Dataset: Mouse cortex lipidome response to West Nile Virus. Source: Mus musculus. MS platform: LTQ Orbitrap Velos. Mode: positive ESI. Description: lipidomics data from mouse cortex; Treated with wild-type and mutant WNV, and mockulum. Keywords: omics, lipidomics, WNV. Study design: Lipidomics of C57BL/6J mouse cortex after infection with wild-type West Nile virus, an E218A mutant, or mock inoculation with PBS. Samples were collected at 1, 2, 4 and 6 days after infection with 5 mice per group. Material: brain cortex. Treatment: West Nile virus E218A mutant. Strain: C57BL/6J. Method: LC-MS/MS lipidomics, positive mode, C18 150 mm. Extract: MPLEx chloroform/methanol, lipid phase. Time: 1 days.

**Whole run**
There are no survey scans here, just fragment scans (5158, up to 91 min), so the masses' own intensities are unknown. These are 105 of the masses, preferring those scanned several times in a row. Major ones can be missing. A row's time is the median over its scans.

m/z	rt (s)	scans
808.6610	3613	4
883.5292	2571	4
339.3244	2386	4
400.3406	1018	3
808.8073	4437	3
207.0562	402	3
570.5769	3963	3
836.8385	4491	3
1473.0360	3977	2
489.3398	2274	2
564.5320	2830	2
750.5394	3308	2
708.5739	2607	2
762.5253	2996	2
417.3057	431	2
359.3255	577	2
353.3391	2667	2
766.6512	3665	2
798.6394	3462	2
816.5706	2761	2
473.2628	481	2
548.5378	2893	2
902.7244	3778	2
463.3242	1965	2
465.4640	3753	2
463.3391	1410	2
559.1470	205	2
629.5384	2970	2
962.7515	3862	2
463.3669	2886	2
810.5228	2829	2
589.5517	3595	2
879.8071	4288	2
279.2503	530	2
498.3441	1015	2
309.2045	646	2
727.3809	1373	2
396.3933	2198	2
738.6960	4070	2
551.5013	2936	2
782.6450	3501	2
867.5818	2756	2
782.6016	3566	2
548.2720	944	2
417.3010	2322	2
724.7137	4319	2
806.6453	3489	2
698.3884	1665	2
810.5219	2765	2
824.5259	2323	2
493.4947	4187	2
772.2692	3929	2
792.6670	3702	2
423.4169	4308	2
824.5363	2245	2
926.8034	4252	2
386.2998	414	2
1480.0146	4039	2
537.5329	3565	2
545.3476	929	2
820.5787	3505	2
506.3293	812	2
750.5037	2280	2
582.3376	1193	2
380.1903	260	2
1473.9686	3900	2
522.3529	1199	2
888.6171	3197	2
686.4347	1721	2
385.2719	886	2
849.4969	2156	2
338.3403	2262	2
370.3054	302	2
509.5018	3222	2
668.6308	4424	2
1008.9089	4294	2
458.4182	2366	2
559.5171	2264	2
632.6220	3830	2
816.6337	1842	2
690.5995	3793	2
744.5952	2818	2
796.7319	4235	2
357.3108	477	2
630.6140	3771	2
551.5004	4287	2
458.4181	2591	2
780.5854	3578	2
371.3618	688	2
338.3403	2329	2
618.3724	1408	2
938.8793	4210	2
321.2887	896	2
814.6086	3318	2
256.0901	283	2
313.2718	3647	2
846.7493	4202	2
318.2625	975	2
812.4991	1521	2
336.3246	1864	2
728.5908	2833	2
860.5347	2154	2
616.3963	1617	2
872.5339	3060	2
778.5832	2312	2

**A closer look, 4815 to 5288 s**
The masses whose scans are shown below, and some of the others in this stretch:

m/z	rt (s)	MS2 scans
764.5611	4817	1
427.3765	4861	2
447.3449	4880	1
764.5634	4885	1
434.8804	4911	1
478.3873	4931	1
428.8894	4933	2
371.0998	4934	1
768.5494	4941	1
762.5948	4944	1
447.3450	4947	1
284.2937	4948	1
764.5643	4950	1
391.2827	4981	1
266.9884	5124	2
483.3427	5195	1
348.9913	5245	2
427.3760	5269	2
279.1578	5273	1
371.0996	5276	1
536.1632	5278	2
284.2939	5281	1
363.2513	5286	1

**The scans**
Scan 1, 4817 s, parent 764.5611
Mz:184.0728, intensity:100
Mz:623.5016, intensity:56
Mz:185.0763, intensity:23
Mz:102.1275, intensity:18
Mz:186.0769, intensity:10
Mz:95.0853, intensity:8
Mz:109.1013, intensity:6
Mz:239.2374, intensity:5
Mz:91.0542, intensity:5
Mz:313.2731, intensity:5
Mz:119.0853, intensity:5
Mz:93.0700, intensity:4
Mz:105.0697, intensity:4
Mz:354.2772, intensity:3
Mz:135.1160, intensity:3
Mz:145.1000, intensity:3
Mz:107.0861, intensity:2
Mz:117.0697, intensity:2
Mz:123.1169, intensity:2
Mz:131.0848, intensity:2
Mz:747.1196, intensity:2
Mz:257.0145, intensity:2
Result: Low-mass fragments fit 109.1013 C8H13+, 102.1275 C6H16N+, 95.0853 C7H11+, 91.0542 C7H7+. No formula scored well. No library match.

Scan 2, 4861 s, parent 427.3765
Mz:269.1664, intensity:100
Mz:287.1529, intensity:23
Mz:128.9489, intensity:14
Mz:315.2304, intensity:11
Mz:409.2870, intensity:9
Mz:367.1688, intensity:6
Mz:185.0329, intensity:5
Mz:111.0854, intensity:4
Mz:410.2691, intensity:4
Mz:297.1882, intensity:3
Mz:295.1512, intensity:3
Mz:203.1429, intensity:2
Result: Composition C26H51O4+; not identified further. A better scan would help confirm this. Some main peaks are unassigned, so the spectrum may be mixed.

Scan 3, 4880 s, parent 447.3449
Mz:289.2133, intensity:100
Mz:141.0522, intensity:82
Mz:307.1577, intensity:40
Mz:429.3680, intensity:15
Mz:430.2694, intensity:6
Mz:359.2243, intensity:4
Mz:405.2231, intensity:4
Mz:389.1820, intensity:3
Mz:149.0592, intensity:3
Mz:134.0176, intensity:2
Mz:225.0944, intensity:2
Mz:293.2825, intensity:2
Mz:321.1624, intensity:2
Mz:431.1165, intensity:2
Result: Ion formula probably C28H47O4+. Some main peaks are unassigned, so the spectrum may be mixed.

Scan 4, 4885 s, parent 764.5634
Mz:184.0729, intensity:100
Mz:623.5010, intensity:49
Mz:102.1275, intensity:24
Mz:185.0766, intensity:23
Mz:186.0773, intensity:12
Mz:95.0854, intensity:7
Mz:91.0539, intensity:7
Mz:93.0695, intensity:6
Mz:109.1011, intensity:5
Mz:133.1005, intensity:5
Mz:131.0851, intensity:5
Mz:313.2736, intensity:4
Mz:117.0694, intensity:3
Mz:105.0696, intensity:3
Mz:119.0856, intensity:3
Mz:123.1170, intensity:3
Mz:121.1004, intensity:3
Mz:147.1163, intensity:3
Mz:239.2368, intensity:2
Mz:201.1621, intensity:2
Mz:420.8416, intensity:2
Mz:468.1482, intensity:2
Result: Low-mass fragments fit 109.1011 C8H13+, 102.1275 C6H16N+, 95.0854 C7H11+, 93.0695 C7H9+, 91.0539 C7H7+. No formula scored well. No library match.

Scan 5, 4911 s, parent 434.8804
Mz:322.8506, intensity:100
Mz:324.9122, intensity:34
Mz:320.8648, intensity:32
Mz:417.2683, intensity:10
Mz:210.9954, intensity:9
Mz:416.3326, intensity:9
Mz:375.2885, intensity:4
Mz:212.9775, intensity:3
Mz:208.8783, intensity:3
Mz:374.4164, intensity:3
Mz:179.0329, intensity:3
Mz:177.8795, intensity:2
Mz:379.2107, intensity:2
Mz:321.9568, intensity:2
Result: Likely inorganic or metal-containing ion.

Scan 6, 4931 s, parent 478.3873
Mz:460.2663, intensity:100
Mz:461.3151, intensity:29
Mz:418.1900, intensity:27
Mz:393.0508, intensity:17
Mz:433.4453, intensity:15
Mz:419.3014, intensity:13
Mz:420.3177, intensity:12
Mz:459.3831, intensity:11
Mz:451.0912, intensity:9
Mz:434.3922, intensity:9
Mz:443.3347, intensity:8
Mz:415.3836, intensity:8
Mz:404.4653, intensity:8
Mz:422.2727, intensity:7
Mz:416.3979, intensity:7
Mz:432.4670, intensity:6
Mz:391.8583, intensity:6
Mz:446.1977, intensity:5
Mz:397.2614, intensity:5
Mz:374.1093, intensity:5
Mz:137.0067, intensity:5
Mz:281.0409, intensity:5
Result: Ion formula probably C29H52NO4+. A better scan would help confirm this. Some main peaks are unassigned, so the spectrum may be mixed.

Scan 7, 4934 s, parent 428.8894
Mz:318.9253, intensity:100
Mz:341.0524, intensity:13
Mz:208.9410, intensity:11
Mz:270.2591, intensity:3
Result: Composition C9H16Cl6O4P+; not identified further. A better scan would help confirm this.

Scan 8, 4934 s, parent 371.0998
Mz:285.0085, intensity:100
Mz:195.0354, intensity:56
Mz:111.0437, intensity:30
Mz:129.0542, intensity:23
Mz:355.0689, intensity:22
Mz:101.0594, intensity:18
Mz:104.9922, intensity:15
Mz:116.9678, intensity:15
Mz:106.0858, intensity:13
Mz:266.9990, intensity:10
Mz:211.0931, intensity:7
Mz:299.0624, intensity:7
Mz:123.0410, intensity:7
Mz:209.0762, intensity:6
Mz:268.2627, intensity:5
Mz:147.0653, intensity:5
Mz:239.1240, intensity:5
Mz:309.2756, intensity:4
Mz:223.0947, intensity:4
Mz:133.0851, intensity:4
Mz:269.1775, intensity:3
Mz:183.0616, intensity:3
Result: Likely siloxane background ion. A better scan would help confirm this.

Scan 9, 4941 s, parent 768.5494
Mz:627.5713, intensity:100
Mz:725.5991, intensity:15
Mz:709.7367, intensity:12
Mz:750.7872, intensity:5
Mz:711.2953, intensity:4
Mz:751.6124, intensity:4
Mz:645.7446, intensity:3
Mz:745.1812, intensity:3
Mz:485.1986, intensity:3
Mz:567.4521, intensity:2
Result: Ion formula probably C43H79NO8P+.

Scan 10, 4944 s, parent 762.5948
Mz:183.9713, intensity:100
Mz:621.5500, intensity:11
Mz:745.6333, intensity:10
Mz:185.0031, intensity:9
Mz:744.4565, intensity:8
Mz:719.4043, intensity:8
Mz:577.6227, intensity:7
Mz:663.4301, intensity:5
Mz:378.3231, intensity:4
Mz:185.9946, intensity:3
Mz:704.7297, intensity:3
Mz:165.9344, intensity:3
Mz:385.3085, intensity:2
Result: Ion formula probably C42H85NO8P+. A better scan would help confirm this. Some main peaks are unassigned, so the spectrum may be mixed.

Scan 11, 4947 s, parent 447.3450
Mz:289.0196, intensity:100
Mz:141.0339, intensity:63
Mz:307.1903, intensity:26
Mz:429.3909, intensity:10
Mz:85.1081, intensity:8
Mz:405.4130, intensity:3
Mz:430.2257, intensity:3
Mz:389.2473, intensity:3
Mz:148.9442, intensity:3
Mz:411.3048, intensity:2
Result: Ion formula probably C28H47O4+.

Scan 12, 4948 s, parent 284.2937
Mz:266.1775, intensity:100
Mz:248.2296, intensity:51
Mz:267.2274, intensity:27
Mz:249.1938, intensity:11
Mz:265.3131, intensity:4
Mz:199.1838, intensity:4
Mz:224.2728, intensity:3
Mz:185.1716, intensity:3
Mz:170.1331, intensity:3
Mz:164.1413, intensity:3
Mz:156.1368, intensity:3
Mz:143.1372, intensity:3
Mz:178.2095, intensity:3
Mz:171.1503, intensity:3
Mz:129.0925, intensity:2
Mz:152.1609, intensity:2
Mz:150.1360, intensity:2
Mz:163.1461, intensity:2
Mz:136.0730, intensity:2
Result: Ion formula probably C18H38NO+. Some main peaks are unassigned, so the spectrum may be mixed.

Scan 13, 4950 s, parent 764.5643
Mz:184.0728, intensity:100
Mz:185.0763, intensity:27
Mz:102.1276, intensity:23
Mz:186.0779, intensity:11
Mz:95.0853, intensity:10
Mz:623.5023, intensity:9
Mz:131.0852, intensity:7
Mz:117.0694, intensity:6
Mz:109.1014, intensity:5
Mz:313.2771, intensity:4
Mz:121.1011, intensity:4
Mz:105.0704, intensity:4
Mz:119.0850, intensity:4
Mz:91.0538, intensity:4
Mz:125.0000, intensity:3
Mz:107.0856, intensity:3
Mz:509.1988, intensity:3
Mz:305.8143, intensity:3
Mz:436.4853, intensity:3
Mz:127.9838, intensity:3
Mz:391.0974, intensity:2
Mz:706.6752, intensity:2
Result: Low-mass fragments fit 131.0852 C10H11+, 117.0694 C9H9+, 109.1014 C8H13+, 102.1276 C6H16N+, 95.0853 C7H11+. No formula scored well. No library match.

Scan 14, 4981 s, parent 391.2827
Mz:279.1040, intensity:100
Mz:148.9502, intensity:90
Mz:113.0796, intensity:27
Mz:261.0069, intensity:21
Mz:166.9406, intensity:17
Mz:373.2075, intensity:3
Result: Ion formula probably C24H39O4+. Possibly formed in the source. Some main peaks are unassigned, so the spectrum may be mixed.

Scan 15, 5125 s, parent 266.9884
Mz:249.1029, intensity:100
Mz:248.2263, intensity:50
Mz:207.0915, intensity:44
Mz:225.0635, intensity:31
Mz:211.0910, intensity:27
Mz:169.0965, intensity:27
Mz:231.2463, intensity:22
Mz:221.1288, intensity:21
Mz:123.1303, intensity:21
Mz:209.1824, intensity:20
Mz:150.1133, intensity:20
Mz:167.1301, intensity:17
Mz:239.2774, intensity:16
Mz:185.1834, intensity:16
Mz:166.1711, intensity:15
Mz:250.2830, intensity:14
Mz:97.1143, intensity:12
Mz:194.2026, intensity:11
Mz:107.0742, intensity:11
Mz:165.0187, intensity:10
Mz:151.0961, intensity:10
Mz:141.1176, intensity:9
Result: Likely inorganic or metal-containing ion. A better scan would help confirm this.

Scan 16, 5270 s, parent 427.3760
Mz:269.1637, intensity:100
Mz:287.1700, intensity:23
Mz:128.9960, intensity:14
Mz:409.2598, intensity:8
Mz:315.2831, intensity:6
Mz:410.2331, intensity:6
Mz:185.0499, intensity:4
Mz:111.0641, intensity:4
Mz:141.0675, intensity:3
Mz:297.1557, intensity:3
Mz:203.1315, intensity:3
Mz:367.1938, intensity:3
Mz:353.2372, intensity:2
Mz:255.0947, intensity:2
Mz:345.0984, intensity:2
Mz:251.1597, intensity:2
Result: Composition C26H51O4+; not identified further. A better scan would help confirm this. Some main peaks are unassigned, so the spectrum may be mixed.

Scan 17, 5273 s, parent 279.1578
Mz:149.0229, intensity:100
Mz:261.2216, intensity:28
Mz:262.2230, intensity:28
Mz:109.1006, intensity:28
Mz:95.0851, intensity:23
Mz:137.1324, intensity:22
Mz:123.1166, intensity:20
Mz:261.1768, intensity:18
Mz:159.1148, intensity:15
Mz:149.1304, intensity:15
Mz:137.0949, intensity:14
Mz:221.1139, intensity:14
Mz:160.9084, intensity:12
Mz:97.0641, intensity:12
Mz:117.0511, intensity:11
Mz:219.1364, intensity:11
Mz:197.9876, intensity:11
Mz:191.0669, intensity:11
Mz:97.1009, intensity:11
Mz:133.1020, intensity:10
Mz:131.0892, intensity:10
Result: Mass differences fit C2H4O2 to 219.1364, C6H10O4 to 133.1020. Assigned product ions: 149.0229 C8H5O3+, 137.1324 C10H17+, 109.1006 C8H13+, 95.0851 C7H11+. Likely formula C16H22O4 ([M+H]+, ion C16H23O4+). Likely class: Benzene and substituted derivatives.
Ranked candidates for C16H22O4 [M+H]+:
Dibutyl phthalate, CCCCOC(=O)c1ccccc1C(=O)OCCCC 0.09
Octyl hydrogen phthalate, CCCCCCCCOC(=O)c1ccccc1C(=O)O 0.03
not listed 0.88

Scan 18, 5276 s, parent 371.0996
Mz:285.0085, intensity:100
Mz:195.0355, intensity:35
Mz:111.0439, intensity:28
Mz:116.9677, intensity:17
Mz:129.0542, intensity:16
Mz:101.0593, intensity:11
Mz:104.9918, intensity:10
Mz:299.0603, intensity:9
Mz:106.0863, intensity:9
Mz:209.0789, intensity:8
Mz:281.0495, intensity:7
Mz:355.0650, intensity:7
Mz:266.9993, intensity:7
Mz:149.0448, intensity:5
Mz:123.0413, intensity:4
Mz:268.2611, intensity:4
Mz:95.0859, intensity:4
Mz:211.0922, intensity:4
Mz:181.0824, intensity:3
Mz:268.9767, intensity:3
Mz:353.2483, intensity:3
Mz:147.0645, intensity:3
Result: Likely siloxane background ion. A better scan would help confirm this.

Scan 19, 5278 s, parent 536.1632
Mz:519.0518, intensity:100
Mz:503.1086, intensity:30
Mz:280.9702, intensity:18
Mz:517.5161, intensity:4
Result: Likely siloxane background ion. A better scan would help confirm this.

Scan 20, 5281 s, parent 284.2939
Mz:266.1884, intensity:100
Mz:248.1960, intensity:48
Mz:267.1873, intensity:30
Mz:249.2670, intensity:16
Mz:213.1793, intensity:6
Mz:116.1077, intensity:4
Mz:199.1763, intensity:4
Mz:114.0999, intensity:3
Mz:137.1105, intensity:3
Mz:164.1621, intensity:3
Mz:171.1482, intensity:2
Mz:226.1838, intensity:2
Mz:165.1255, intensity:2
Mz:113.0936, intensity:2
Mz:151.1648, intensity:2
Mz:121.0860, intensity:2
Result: Ion formula probably C18H38NO+.

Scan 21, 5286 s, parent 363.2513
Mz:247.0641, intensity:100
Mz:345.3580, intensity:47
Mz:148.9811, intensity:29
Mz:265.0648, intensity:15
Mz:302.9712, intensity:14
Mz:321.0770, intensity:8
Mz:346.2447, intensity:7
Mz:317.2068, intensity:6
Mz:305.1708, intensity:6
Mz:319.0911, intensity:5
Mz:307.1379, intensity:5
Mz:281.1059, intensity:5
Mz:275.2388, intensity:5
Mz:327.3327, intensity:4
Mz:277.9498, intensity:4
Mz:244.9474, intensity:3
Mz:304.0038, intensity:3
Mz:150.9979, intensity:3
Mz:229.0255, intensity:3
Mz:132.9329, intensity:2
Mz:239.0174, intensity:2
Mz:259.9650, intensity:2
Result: Ion formula probably C22H35O4+. A better scan would help confirm this. Some main peaks are unassigned, so the spectrum may be mixed.

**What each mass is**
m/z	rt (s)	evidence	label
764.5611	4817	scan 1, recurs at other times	unassigned (perhaps background, or a peak's tail)
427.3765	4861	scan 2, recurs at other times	probably C26H51O4+ (the spectrum may be mixed) (perhaps background, or a peak's tail)
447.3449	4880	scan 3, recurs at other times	tentatively C28H47O4+ (the spectrum may be mixed) (perhaps background, or a peak's tail)
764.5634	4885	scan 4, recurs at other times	unassigned (perhaps background, or a peak's tail)
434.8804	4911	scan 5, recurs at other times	probably an inorganic or metal-containing ion (perhaps background, or a peak's tail)
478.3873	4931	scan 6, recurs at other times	tentatively C29H52NO4+ (the spectrum may be mixed) (perhaps background, or a peak's tail)
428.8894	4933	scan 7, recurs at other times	probably C9H16Cl6O4P+ (perhaps background, or a peak's tail)
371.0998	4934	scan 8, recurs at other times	probably a siloxane background ion (perhaps background, or a peak's tail)
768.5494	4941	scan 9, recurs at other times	tentatively C43H79NO8P+ (perhaps background, or a peak's tail)
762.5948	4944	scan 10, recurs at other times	tentatively C42H85NO8P+ (the spectrum may be mixed) (perhaps background, or a peak's tail)
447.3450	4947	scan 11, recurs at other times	tentatively C28H47O4+ (perhaps background, or a peak's tail)
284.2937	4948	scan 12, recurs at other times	tentatively C18H38NO+ (the spectrum may be mixed) (perhaps background, or a peak's tail)
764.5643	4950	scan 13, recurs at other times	unassigned (perhaps background, or a peak's tail)
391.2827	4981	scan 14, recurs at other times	tentatively C24H39O4+ (the spectrum may be mixed) (perhaps background, or a peak's tail)
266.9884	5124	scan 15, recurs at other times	probably an inorganic or metal-containing ion (perhaps background, or a peak's tail)
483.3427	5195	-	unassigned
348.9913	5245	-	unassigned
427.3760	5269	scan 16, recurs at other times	probably C26H51O4+ (the spectrum may be mixed) (perhaps background, or a peak's tail)
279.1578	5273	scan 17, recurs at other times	probably C16H22O4 [M+H]+ (perhaps background, or a peak's tail)
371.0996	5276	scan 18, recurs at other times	probably a siloxane background ion (perhaps background, or a peak's tail)
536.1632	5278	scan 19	probably a siloxane background ion
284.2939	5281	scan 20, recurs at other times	tentatively C18H38NO+ (perhaps background, or a peak's tail)
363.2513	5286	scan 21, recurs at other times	tentatively C22H35O4+ (the spectrum may be mixed) (perhaps background, or a peak's tail)